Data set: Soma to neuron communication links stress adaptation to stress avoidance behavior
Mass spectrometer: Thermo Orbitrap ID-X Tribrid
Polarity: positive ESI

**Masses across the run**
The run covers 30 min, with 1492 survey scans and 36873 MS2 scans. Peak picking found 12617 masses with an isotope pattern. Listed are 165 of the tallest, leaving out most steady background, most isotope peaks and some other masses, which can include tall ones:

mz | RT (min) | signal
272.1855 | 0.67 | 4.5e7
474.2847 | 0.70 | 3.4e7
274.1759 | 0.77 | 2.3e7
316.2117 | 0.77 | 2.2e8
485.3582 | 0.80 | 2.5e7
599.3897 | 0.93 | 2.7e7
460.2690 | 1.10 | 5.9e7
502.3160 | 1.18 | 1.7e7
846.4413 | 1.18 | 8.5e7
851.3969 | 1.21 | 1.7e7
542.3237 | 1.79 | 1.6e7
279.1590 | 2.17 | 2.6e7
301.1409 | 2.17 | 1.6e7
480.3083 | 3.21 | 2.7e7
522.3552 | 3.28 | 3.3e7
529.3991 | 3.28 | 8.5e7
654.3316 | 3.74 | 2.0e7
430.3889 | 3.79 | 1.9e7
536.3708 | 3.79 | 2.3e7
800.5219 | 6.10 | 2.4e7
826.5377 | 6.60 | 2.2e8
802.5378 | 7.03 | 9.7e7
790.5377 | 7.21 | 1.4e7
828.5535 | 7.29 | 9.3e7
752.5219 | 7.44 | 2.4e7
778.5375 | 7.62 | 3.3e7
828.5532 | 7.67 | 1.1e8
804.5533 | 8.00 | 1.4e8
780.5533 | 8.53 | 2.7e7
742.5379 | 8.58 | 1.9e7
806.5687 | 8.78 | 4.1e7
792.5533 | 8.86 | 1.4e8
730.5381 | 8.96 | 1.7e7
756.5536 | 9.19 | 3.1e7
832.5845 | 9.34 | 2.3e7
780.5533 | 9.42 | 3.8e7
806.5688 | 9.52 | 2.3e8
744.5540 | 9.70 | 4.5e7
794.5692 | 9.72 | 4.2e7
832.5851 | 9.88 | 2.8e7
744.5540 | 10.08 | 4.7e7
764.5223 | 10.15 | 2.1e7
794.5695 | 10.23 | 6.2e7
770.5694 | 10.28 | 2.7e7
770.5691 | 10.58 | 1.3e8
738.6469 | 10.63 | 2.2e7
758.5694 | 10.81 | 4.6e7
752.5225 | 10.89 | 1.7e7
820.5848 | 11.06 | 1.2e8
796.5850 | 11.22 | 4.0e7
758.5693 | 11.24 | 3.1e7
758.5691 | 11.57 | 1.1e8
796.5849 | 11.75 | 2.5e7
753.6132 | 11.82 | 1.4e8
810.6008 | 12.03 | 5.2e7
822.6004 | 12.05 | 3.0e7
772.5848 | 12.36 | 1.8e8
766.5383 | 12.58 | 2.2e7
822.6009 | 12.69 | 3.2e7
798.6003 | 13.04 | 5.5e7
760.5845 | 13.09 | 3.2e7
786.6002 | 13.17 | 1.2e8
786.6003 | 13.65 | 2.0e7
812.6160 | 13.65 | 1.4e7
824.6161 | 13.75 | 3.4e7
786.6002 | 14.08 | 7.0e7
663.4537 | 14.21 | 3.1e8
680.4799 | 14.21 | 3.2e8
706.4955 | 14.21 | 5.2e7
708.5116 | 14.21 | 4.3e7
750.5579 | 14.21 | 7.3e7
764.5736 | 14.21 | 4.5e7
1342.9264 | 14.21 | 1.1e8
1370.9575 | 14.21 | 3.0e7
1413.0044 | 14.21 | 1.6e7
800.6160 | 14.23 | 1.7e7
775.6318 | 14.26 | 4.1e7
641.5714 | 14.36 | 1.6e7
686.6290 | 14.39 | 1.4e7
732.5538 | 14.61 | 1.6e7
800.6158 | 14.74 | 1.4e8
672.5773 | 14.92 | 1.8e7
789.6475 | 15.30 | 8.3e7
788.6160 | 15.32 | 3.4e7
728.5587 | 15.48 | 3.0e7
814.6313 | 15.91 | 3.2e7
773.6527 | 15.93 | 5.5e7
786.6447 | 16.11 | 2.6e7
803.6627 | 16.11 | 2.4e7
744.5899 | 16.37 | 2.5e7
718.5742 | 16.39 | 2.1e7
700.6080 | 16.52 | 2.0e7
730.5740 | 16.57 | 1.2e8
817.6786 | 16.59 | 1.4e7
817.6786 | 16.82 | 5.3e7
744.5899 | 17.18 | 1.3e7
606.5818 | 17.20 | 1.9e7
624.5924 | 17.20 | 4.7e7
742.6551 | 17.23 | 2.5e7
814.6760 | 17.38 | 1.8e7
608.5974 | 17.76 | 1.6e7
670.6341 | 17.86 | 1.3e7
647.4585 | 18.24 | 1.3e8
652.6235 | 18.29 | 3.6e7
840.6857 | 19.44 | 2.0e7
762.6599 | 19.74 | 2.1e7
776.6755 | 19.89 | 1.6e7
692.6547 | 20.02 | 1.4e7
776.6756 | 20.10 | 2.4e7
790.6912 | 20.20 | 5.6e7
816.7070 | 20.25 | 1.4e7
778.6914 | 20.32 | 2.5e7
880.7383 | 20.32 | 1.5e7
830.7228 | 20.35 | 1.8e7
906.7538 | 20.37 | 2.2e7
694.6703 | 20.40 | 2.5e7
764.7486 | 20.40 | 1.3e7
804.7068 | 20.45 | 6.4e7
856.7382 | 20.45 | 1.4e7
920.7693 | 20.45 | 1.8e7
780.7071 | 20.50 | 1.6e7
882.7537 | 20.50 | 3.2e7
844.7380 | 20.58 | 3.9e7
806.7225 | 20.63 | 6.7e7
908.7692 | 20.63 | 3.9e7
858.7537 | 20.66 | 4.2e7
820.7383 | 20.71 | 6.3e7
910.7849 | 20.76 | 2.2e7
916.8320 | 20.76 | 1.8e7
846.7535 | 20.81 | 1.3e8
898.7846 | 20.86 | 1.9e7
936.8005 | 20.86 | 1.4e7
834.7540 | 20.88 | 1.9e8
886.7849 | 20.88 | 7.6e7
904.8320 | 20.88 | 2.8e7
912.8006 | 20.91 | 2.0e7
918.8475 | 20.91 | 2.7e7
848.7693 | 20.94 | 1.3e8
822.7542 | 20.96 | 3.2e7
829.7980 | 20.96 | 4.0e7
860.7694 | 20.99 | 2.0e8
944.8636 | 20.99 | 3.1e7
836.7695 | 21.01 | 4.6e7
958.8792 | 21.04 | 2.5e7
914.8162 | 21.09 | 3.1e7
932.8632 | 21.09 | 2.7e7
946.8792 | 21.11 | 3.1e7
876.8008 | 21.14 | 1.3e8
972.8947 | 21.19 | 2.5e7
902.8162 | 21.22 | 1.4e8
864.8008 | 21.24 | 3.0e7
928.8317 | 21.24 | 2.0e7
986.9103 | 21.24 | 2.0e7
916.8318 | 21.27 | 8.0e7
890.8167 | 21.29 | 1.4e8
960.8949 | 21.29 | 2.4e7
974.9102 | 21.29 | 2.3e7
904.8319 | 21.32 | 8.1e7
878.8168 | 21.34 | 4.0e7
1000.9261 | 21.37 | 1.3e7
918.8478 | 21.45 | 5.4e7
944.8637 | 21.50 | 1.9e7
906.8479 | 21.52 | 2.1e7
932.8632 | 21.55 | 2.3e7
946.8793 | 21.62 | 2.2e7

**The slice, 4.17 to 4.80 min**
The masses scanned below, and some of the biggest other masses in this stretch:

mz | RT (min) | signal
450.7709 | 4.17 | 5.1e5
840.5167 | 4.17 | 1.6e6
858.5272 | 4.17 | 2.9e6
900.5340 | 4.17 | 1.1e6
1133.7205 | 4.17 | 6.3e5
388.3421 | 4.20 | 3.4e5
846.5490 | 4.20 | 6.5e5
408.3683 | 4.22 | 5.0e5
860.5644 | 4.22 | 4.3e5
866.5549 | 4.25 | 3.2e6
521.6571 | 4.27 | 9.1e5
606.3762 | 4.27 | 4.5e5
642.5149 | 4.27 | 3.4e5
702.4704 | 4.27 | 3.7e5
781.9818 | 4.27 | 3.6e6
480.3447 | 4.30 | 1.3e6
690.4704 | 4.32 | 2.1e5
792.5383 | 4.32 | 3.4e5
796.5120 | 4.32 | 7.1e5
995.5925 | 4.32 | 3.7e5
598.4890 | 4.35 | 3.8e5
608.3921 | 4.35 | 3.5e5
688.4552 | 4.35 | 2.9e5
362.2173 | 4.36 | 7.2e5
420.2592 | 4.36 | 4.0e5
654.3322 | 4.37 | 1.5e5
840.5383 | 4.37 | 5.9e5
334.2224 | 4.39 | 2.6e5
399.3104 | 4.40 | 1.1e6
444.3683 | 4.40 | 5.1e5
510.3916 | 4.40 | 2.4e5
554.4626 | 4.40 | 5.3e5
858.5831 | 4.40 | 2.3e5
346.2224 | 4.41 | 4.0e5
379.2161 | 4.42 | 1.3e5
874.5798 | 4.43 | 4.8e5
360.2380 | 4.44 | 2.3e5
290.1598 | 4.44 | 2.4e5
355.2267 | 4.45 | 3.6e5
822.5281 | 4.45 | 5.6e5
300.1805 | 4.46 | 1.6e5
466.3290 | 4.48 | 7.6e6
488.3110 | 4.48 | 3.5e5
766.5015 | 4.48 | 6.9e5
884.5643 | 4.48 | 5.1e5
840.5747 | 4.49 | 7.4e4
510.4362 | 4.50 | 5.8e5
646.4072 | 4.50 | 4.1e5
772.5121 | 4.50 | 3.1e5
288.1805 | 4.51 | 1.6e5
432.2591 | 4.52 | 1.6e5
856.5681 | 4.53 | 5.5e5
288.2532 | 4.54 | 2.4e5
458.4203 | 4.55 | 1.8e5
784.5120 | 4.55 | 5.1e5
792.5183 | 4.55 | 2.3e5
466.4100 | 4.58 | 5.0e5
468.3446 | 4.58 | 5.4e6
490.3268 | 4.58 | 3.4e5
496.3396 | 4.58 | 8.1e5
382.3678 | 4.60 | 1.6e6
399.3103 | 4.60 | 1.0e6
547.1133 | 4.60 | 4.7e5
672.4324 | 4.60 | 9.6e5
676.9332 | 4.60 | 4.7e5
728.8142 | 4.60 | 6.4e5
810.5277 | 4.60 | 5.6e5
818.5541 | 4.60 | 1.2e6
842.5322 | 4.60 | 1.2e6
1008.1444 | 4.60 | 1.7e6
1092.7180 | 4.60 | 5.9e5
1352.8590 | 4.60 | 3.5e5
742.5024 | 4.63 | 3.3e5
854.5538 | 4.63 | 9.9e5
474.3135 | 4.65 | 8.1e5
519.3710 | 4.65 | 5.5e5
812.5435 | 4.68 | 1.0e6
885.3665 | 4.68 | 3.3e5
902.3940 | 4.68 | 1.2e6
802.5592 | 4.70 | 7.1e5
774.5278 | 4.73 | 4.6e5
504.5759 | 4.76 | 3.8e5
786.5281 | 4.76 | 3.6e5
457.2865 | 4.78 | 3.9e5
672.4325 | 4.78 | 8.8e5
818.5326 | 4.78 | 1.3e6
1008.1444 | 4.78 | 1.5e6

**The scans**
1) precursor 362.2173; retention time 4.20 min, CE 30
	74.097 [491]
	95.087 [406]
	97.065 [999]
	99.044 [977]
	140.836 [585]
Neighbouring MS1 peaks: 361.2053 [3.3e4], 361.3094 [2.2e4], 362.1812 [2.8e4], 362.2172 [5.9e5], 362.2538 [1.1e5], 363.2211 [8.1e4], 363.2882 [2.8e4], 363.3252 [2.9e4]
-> Tentative composition C17H32NO7+.
Assigned peaks:
  97.065 C6H9O+
  99.044 C5H7O2+

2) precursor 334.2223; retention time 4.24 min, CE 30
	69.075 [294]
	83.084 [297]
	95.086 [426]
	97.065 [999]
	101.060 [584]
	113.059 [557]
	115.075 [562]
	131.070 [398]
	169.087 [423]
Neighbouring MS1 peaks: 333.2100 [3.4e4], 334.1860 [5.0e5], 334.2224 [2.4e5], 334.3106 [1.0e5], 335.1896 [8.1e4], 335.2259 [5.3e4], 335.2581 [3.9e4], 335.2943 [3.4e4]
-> Ion C16H32NO6+, likely [M+NH4]+ of C16H28O6; structure open. The spectrum may be mixed.
Assigned peaks:
  95.086 C7H11+
  97.065 C6H9O+
  101.060 C5H9O2+
  113.059 C6H9O2+
  115.075 C6H11O2+
  131.070 C6H11O3+

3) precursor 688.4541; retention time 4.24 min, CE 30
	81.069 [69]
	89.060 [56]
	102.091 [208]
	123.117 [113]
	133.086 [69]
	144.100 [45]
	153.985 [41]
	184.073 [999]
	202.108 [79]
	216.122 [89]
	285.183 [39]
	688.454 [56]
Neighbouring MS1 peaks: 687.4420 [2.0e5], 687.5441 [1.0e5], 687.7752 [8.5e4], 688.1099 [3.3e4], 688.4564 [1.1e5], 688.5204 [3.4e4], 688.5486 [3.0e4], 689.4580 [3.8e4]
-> Tentative composition C36H67NO9P+. A better scan would help confirm this. The spectrum may be mixed.
Assigned peaks:
  81.069 C6H9+
  102.091 C5H12NO+
  123.117 C9H15+
  184.073 C5H15NO4P+
  202.108 C9H16NO4+
  216.122 C10H18NO4+
  688.454 C36H67NO9P+ precursor

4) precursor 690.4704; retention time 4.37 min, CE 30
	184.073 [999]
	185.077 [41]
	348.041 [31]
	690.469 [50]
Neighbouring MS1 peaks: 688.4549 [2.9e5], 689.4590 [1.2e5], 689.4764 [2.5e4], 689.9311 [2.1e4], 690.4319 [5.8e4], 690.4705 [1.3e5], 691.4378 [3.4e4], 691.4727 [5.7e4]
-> Tentatively the lipid PC 28:2;O (C36H68NO9P, [M+H]+).
Assigned peaks:
  184.073 C5H15NO4P+
  690.469 C36H69NO9P+ precursor

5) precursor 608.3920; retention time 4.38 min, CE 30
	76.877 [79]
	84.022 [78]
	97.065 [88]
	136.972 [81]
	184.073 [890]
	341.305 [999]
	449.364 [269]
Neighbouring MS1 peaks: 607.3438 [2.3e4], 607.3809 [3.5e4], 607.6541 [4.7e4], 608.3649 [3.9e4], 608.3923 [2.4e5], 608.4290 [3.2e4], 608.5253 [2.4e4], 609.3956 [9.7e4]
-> Tentative composition C30H59NO9P+.
Assigned peaks:
  97.065 C6H9O+
  184.073 C5H15NO4P+
  341.305 C21H41O3+

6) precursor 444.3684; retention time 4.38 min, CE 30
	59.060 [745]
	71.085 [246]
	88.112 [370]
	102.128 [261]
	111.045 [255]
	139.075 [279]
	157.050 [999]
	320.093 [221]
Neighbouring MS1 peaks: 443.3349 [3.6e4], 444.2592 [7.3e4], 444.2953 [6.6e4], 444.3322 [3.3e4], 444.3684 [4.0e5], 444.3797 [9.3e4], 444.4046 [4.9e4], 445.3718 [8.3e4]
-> By mass alone: 139.075 C8H11O2+, 102.128 C6H16N+, 88.112 C5H14N+, 71.085 C5H11+, 59.060 C2H7N2+. No confident formula. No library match.

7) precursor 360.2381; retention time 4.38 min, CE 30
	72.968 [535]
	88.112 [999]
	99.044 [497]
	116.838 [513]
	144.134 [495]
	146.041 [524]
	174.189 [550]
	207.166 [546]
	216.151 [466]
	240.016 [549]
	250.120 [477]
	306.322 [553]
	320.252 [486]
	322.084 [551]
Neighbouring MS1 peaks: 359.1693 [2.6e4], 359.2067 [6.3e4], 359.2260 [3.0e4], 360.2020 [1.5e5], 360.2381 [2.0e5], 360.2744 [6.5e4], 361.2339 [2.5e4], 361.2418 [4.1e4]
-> Tentative composition C18H34NO6+. A better scan would help confirm this. Much of the strong signal is not assigned to this ion. The spectrum may be mixed.

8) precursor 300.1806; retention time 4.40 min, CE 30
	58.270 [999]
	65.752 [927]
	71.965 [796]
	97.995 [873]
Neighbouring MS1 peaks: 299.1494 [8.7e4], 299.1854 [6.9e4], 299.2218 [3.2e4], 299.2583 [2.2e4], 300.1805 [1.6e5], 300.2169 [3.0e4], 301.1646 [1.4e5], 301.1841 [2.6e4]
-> Tentative composition C15H26NO5+. A better scan would help confirm this. Much of the strong signal is not assigned to this ion.

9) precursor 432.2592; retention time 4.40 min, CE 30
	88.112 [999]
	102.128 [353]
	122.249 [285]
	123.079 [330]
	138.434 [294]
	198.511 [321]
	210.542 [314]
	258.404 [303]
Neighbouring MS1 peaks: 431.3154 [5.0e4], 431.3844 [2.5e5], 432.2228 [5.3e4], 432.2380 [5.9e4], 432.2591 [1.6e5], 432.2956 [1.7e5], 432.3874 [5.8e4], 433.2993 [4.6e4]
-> Tentative composition C21H38NO8+. The spectrum may be mixed.
Assigned peaks:
  88.112 C5H14N+
  102.128 C6H16N+
  123.079 C8H11O+

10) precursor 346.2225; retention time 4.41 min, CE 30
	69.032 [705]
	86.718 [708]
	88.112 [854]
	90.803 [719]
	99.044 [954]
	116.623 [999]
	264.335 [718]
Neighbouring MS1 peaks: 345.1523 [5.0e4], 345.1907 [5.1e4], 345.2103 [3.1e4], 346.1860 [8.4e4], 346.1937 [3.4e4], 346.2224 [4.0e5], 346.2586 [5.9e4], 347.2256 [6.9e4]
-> The ion is C17H32NO6+. A better scan would help confirm this. Much of the strong signal is not assigned to this ion.

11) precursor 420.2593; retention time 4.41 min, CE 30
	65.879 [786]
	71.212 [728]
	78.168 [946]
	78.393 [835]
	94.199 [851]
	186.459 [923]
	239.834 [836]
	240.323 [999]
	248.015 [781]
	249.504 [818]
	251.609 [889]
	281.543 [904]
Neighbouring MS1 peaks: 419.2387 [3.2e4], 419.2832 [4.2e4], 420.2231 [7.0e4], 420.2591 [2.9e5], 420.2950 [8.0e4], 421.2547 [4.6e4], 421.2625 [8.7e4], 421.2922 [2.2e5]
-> Tentative composition C20H38NO8+. A better scan would help confirm this. Much of the strong signal is not assigned to this ion.

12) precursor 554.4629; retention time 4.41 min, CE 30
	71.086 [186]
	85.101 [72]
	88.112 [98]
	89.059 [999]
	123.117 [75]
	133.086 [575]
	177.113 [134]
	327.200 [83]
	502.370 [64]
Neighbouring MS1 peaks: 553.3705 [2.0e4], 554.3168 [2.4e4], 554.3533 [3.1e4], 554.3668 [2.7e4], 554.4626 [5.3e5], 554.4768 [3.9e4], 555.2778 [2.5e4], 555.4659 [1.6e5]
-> Tentatively CCCCCCCCCCCCCCCOCCOCCOCCOCCOCCOCCOCCO or a related isomer (C29H60O8, [M+NH4]+). Class: Organooxygen compounds.
Assigned peaks:
  71.086 C5H11+
  85.101 C6H13+
  123.117 C9H15+

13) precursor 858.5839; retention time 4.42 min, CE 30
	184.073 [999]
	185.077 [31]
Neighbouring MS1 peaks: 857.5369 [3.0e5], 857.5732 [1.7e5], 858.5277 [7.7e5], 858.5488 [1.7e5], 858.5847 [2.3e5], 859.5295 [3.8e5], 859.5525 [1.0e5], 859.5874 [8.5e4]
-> Tentative composition C46H85NO11P+. Class: Glycerophospholipids. The spectrum may be mixed.
Assigned peaks:
  184.073 C5H15NO4P+

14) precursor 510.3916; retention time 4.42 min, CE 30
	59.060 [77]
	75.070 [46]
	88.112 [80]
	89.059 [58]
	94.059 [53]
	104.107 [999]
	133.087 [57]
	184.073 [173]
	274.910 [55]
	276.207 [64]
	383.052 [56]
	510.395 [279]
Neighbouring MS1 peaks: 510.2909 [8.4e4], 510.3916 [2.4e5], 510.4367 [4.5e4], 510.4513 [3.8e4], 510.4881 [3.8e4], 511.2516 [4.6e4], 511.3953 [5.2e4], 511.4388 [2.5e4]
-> Ion C26H57NO6P+, likely [M+H]+ of C26H56NO6P; structure open.
Assigned peaks:
  88.112 C5H14N+
  104.107 C5H14NO+
  184.073 C5H15NO4P+
  510.395 C26H57NO6P+ precursor

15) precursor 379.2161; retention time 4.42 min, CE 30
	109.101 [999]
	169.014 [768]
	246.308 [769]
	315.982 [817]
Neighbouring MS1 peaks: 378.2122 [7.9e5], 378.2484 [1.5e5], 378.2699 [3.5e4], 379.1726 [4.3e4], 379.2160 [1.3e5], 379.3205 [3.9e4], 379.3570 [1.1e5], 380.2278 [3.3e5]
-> Tentative composition C17H32NO8+. What was isolated is the M+1 isotope of that ion. The spectrum may be mixed.

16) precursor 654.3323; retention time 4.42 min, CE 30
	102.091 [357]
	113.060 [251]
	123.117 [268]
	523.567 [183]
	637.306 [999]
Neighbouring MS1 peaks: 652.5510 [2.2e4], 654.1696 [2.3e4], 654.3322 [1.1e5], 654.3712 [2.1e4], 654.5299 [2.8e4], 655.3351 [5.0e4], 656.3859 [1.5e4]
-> Mass differences fit NH3 to 637.306. Tentative formulas, best first: C42H44N3O4+, score 0.65. Assuming C42H44N3O4+: assigned product ions: 637.306 C42H41N2O4+, 123.117 C9H15+, 113.060 C6H9O2+, 102.091 C5H12NO+. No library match.

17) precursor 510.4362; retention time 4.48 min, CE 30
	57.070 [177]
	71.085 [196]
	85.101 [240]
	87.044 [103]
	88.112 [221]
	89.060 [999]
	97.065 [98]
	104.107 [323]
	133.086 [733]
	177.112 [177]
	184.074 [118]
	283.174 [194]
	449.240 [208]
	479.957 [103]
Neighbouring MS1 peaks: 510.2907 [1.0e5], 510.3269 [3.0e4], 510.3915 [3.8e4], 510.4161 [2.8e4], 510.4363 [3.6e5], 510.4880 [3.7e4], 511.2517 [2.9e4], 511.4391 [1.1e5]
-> The ion is C27H60NO7+. Class: Organooxygen compounds.
Assigned peaks:
  57.070 C4H9+
  71.085 C5H11+
  85.101 C6H13+
  87.044 C4H7O2+
  97.065 C6H9O+
  283.174 C12H27O7+

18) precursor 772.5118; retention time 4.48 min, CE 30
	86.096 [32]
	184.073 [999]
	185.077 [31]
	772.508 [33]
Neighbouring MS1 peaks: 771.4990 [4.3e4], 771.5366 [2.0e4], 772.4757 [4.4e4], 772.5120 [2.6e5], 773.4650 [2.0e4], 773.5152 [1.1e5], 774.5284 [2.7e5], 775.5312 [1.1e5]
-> Ion C41H75NO10P+, likely [M+H]+ of C41H74NO10P; structure open. Class: Glycerophospholipids.
Assigned peaks:
  184.073 C5H15NO4P+
  772.508 C41H75NO10P+ precursor

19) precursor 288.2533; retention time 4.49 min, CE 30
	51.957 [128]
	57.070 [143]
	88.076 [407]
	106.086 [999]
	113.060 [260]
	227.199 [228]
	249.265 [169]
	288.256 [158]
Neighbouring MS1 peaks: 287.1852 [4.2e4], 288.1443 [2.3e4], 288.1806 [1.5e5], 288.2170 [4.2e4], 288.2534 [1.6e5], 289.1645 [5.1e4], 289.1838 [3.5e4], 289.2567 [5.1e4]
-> Lauryl diethanolamide, CCCCCCCCCCCC(=O)N(CCO)CCO or a close isomer (C16H33NO3, [M+H]+). Class: Fatty Acyls.
Structure candidates for C16H33NO3 [M+H]+, most likely first:
  Lauryl diethanolamide, CCCCCCCCCCCC(=O)N(CCO)CCO: 0.15
  not listed: 0.85
Assigned peaks:
  57.070 C4H9+
  88.076 C4H10NO+
  106.086 C4H12NO2+ (loss of C12H22O)
  113.060 C6H9O2+

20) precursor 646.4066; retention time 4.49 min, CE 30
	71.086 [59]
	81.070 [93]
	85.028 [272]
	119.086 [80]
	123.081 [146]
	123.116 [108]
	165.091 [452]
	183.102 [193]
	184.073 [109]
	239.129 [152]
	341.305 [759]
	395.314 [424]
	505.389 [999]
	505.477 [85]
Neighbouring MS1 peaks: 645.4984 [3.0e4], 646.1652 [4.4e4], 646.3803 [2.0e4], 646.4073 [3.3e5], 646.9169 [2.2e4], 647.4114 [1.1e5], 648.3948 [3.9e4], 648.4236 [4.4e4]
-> Tentative composition C33H61NO9P+.
Assigned peaks:
  71.086 C5H11+
  81.070 C6H9+
  85.028 C4H5O2+
  119.086 C9H11+
  123.081 C8H11O+
  123.116 C9H15+
  165.091 C10H13O2+
  183.102 C10H15O3+
  184.073 C5H15NO4P+
  341.305 C21H41O3+
  395.314 C24H43O4+
  505.389 C31H53O5+ (loss of C2H8NO4P)

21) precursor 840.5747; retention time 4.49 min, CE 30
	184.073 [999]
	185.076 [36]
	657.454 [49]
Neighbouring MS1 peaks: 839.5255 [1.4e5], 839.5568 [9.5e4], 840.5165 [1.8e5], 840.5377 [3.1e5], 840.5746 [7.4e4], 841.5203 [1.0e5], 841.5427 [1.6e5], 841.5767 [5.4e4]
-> Tentative composition C46H83NO10P+. A better scan would help confirm this. The spectrum may be mixed.
Structure candidates for C46H83NO10P [M+H]+, most likely first:
  CCCCCC=CCC1OC1CCCCCCCC(=O)OC(COC(=O)CCCCCCCCCCc1oc(CCC)c(C)c1C)COP(=O)(O)OCC[N+](C)(C)C: 0.03
  CCCCCC=CCC1OC1CCCCCCCC(=O)OC(COC(=O)CCCCCCCCc1oc(CCCCC)c(C)c1C)COP(=O)(O)OCC[N+](C)(C)C: 0.03
  CCCCCC=CCC1OC1CCCCCCCC(=O)OCC(COP(=O)(O)OCC[N+](C)(C)C)OC(=O)CCCCCCCCCCc1oc(CCC)c(C)c1C: 0.03
  not listed: 0.91
Assigned peaks:
  184.073 C5H15NO4P+

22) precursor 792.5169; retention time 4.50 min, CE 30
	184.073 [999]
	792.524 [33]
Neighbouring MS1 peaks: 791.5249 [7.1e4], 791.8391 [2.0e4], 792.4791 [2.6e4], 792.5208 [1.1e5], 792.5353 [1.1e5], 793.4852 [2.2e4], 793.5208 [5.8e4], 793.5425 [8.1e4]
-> Tentatively the lipid PC 36:7;O (C44H74NO9P, [M+H]+). The spectrum may be mixed.
Assigned peaks:
  184.073 C5H15NO4P+
  792.524 C44H75NO9P+ precursor

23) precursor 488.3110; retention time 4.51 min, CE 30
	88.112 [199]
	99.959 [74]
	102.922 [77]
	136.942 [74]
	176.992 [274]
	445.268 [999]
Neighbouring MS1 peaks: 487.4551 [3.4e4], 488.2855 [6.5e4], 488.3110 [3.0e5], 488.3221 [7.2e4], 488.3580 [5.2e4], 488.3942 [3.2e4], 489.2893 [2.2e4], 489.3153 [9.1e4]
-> The ion is C23H48NNaO6P+. Class: Glycerophospholipids.
Assigned peaks:
  88.112 C5H14N+
  176.992 C3H7NaO5P+
  445.268 C21H43NaO6P+ (loss of C2H5N)

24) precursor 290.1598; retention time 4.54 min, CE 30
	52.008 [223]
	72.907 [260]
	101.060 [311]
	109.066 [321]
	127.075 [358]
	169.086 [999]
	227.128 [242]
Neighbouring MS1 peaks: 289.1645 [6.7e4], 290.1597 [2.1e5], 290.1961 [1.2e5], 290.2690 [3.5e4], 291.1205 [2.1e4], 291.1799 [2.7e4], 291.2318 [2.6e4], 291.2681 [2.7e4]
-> The ion is C13H24NO6+.
Assigned peaks:
  101.060 C5H9O2+ (loss of C8H15NO4)
  127.075 C7H11O2+ (loss of C6H13NO4)
  169.086 C9H13O3+ (loss of C4H11NO3)
  227.128 C12H19O4+ (loss of CH5NO2)

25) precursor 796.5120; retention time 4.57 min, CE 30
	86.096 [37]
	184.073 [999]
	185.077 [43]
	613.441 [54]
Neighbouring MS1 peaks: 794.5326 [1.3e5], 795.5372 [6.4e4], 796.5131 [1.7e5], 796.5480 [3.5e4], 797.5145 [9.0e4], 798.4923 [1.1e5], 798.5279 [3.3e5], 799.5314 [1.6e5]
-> The ion is C43H75NO10P+. Class: Glycerophospholipids.
Structure candidates for C43H75NO10P [M]+, most likely first:
  CCCc1cc(C)c(CCCCCCCCC(=O)OCC(COP(=O)(O)OCC[N+](C)(C)C)OC(=O)CCCCCCCCc2oc(CCC)c(C)c2C)o1 (in silico): 0.06
  CCCc1cc(C)c(CCCCCCCCC(=O)OC(COC(=O)CCCCCCCCc2oc(CCC)c(C)c2C)COP(=O)(O)OCC[N+](C)(C)C)o1 (in silico): 0.05
  not listed: 0.89
Assigned peaks:
  184.073 C5H15NO4P+

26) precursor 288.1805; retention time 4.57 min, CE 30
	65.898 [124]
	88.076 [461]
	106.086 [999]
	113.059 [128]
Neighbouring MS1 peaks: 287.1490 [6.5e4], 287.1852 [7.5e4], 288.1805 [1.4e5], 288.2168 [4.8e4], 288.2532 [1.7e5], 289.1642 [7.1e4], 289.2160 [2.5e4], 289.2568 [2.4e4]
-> The ion is C14H26NO5+.
Assigned peaks:
  88.076 C4H10NO+
  106.086 C4H12NO2+ (loss of C10H14O3)
  113.059 C6H9O2+ (loss of C8H17NO3)

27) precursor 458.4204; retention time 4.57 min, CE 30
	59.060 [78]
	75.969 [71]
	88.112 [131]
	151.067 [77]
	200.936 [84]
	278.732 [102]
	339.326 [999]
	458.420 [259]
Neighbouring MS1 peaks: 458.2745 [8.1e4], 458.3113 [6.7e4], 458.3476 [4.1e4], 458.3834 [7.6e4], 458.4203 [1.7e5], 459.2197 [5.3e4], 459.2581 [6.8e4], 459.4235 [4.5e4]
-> Tentative composition C27H56NO4+. The spectrum may be mixed.
Assigned peaks:
  88.112 C5H14N+
  339.326 C22H43O2+ (loss of C5H13NO2)
  458.420 C27H56NO4+ precursor

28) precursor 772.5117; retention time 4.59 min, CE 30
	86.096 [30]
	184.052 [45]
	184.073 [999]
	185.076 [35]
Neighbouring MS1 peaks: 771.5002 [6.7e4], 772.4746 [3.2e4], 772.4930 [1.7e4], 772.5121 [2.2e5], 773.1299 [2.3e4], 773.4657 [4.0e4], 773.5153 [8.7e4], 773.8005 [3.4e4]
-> [M+H]+ of PS 35:3, C41H74NO10P.
Assigned peaks:
  184.073 C5H15NO4P+

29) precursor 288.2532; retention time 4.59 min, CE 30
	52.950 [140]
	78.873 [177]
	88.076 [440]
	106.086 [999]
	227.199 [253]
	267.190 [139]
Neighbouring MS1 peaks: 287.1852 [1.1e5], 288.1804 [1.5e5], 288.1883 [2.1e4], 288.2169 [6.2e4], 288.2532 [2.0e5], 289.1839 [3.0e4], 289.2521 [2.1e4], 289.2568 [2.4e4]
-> Lauryl diethanolamide, CCCCCCCCCCCC(=O)N(CCO)CCO or a close isomer (C16H33NO3, [M+H]+).
Structure candidates for C16H33NO3 [M+H]+, most likely first:
  Lauryl diethanolamide, CCCCCCCCCCCC(=O)N(CCO)CCO: 0.16
  not listed: 0.84
Assigned peaks:
  88.076 C4H10NO+
  106.086 C4H12NO2+ (loss of C12H22O)

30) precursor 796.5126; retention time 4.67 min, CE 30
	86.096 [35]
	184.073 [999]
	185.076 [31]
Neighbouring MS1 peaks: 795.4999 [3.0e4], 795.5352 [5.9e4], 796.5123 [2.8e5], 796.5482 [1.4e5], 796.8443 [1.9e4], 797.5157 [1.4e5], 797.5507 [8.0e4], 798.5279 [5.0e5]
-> The ion is C43H75NO10P+. Class: Glycerophospholipids.
Structure candidates for C43H75NO10P [M]+, most likely first:
  CCCc1cc(C)c(CCCCCCCCC(=O)OCC(COP(=O)(O)OCC[N+](C)(C)C)OC(=O)CCCCCCCCc2oc(CCC)c(C)c2C)o1 (in silico): 0.06
  CCCc1cc(C)c(CCCCCCCCC(=O)OC(COC(=O)CCCCCCCCc2oc(CCC)c(C)c2C)COP(=O)(O)OCC[N+](C)(C)C)o1 (in silico): 0.05
  not listed: 0.89
Assigned peaks:
  184.073 C5H15NO4P+

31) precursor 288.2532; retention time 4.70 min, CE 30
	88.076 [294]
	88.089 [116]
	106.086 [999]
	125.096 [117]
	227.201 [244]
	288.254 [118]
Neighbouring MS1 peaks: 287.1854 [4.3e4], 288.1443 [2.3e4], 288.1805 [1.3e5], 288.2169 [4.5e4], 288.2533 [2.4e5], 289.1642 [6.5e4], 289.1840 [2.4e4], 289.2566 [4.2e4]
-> Lauryl diethanolamide, CCCCCCCCCCCC(=O)N(CCO)CCO or a close isomer (C16H33NO3, [M+H]+).
Structure candidates for C16H33NO3 [M+H]+, most likely first:
  Lauryl diethanolamide, CCCCCCCCCCCC(=O)N(CCO)CCO: 0.16
  not listed: 0.84
Assigned peaks:
  88.076 C4H10NO+
  106.086 C4H12NO2+ (loss of C12H22O)
  125.096 C8H13O+
  288.254 C16H34NO3+ precursor

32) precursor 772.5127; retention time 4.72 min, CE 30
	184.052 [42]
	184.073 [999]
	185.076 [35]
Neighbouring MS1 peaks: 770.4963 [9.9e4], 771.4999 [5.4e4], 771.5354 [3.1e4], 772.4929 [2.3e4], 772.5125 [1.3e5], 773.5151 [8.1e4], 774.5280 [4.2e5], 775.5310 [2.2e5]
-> [M+H]+ of PS 35:3, C41H74NO10P.
Assigned peaks:
  184.073 C5H15NO4P+

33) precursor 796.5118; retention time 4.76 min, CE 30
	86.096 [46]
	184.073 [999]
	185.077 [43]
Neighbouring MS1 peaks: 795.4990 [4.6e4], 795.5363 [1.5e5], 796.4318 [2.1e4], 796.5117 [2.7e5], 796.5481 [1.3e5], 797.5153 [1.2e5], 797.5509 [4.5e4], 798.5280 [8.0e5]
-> The ion is C43H75NO10P+. Class: Glycerophospholipids.
Structure candidates for C43H75NO10P [M]+, most likely first:
  CCCc1cc(C)c(CCCCCCCCC(=O)OCC(COP(=O)(O)OCC[N+](C)(C)C)OC(=O)CCCCCCCCc2oc(CCC)c(C)c2C)o1 (in silico): 0.06
  CCCc1cc(C)c(CCCCCCCCC(=O)OC(COC(=O)CCCCCCCCc2oc(CCC)c(C)c2C)COP(=O)(O)OCC[N+](C)(C)C)o1 (in silico): 0.05
  not listed: 0.89
Assigned peaks:
  86.096 C5H12N+
  184.073 C5H15NO4P+

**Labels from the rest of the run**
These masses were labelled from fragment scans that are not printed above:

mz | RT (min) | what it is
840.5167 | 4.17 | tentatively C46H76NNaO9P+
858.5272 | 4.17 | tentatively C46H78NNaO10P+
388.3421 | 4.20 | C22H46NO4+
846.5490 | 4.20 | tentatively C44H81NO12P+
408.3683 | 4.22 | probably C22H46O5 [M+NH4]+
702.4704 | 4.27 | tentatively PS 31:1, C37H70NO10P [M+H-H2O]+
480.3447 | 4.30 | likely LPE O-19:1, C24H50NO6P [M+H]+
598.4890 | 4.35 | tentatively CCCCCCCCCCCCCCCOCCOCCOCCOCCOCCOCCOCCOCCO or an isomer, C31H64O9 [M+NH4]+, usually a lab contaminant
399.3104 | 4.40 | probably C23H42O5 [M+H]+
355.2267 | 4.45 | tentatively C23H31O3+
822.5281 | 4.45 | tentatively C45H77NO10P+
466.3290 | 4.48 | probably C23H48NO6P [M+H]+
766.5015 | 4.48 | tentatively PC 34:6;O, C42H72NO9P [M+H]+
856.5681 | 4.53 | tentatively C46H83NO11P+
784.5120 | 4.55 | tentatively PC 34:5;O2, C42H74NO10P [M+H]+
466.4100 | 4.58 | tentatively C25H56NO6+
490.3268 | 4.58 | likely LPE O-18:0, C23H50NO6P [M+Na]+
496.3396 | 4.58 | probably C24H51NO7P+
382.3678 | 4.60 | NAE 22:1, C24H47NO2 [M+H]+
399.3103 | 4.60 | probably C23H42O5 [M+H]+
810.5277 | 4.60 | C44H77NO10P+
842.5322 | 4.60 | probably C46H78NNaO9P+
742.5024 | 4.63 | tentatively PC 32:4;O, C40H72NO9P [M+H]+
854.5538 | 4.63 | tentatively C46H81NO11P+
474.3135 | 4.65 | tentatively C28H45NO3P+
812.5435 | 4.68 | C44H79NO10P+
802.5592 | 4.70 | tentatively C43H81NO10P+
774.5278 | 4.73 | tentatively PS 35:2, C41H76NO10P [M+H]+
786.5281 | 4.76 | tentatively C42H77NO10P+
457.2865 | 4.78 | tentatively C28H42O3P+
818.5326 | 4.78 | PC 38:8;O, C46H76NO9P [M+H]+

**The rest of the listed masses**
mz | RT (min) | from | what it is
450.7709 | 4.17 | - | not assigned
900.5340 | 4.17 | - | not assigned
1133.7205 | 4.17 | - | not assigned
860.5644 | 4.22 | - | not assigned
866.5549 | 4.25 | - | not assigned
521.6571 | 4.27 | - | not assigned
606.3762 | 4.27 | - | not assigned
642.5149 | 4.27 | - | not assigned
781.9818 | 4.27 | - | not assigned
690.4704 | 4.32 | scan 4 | tentatively PC 28:2;O, C36H68NO9P [M+H]+
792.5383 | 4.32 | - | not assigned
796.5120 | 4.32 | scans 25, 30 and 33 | C43H75NO10P+
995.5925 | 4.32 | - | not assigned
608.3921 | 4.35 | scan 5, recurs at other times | tentatively C30H59NO9P+ (perhaps background, or a peak's tail)
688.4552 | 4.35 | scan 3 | tentatively C36H67NO9P+ (the spectrum may be mixed)
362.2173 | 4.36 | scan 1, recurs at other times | tentatively C17H32NO7+ (perhaps background, or a peak's tail)
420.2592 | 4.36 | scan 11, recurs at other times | tentatively C20H38NO8+ (the spectrum may be mixed) (perhaps background, or a peak's tail)
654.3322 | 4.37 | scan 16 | not assigned
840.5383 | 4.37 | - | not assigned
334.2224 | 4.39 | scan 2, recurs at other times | probably C16H28O6 [M+NH4]+ (the spectrum may be mixed) (perhaps background, or a peak's tail)
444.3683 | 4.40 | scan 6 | not assigned
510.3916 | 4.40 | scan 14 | probably C26H56NO6P [M+H]+
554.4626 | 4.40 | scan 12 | tentatively CCCCCCCCCCCCCCCOCCOCCOCCOCCOCCOCCOCCO or an isomer, C29H60O8 [M+NH4]+, usually a lab contaminant
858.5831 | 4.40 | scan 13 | tentatively C46H85NO11P+ (the spectrum may be mixed)
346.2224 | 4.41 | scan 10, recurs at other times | probably C17H32NO6+ (the spectrum may be mixed) (perhaps background, or a peak's tail)
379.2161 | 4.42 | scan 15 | perhaps an isotope peak of C17H32NO8+
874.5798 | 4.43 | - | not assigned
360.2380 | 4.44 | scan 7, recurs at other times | tentatively C18H34NO6+ (the spectrum may be mixed) (perhaps background, or a peak's tail)
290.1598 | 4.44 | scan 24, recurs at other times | C13H24NO6+ (perhaps background, or a peak's tail)
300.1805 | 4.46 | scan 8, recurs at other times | tentatively C15H26NO5+ (the spectrum may be mixed) (perhaps background, or a peak's tail)
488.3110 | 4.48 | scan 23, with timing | probably [M+Na]+ of the molecule that gives 466.3290 (C23H48NO6P)
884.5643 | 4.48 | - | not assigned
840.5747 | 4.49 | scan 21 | tentatively C46H83NO10P+ (the spectrum may be mixed)
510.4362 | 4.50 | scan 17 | C27H60NO7+
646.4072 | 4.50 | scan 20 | tentatively C33H61NO9P+
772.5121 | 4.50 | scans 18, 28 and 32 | PS 35:3, C41H74NO10P [M+H]+
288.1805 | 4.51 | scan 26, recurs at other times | C14H26NO5+ (perhaps background, or a peak's tail)
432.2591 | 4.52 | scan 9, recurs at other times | tentatively C21H38NO8+ (the spectrum may be mixed) (perhaps background, or a peak's tail)
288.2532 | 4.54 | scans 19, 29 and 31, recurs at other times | Lauryl diethanolamide or an isomer, C16H33NO3 [M+H]+, usually a lab contaminant (perhaps background, or a peak's tail)
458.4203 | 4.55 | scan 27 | tentatively C27H56NO4+ (the spectrum may be mixed)
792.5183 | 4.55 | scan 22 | tentatively PC 36:7;O, C44H74NO9P [M+H]+ (the spectrum may be mixed)
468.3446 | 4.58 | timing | probably [M+H]+ of the molecule that gives 490.3268 (likely LPE O-18:0)
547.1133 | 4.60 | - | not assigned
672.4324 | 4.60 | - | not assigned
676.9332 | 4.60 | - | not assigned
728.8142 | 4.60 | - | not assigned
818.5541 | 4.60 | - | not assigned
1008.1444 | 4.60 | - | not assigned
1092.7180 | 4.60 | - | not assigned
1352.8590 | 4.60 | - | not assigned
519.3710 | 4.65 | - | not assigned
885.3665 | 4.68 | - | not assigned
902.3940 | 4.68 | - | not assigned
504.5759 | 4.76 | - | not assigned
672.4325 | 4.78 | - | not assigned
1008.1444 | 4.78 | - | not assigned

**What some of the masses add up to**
- At 4.48 min, 2 masses probably come from one molecule, C23H48NO6P: 466.3290 [M+H]+ and 488.3110 [M+Na]+.
- At 4.58 min, 2 masses probably come from one molecule, likely LPE O-18:0 (C23H50NO6P): 490.3268 [M+Na]+ and 468.3446 [M+H]+.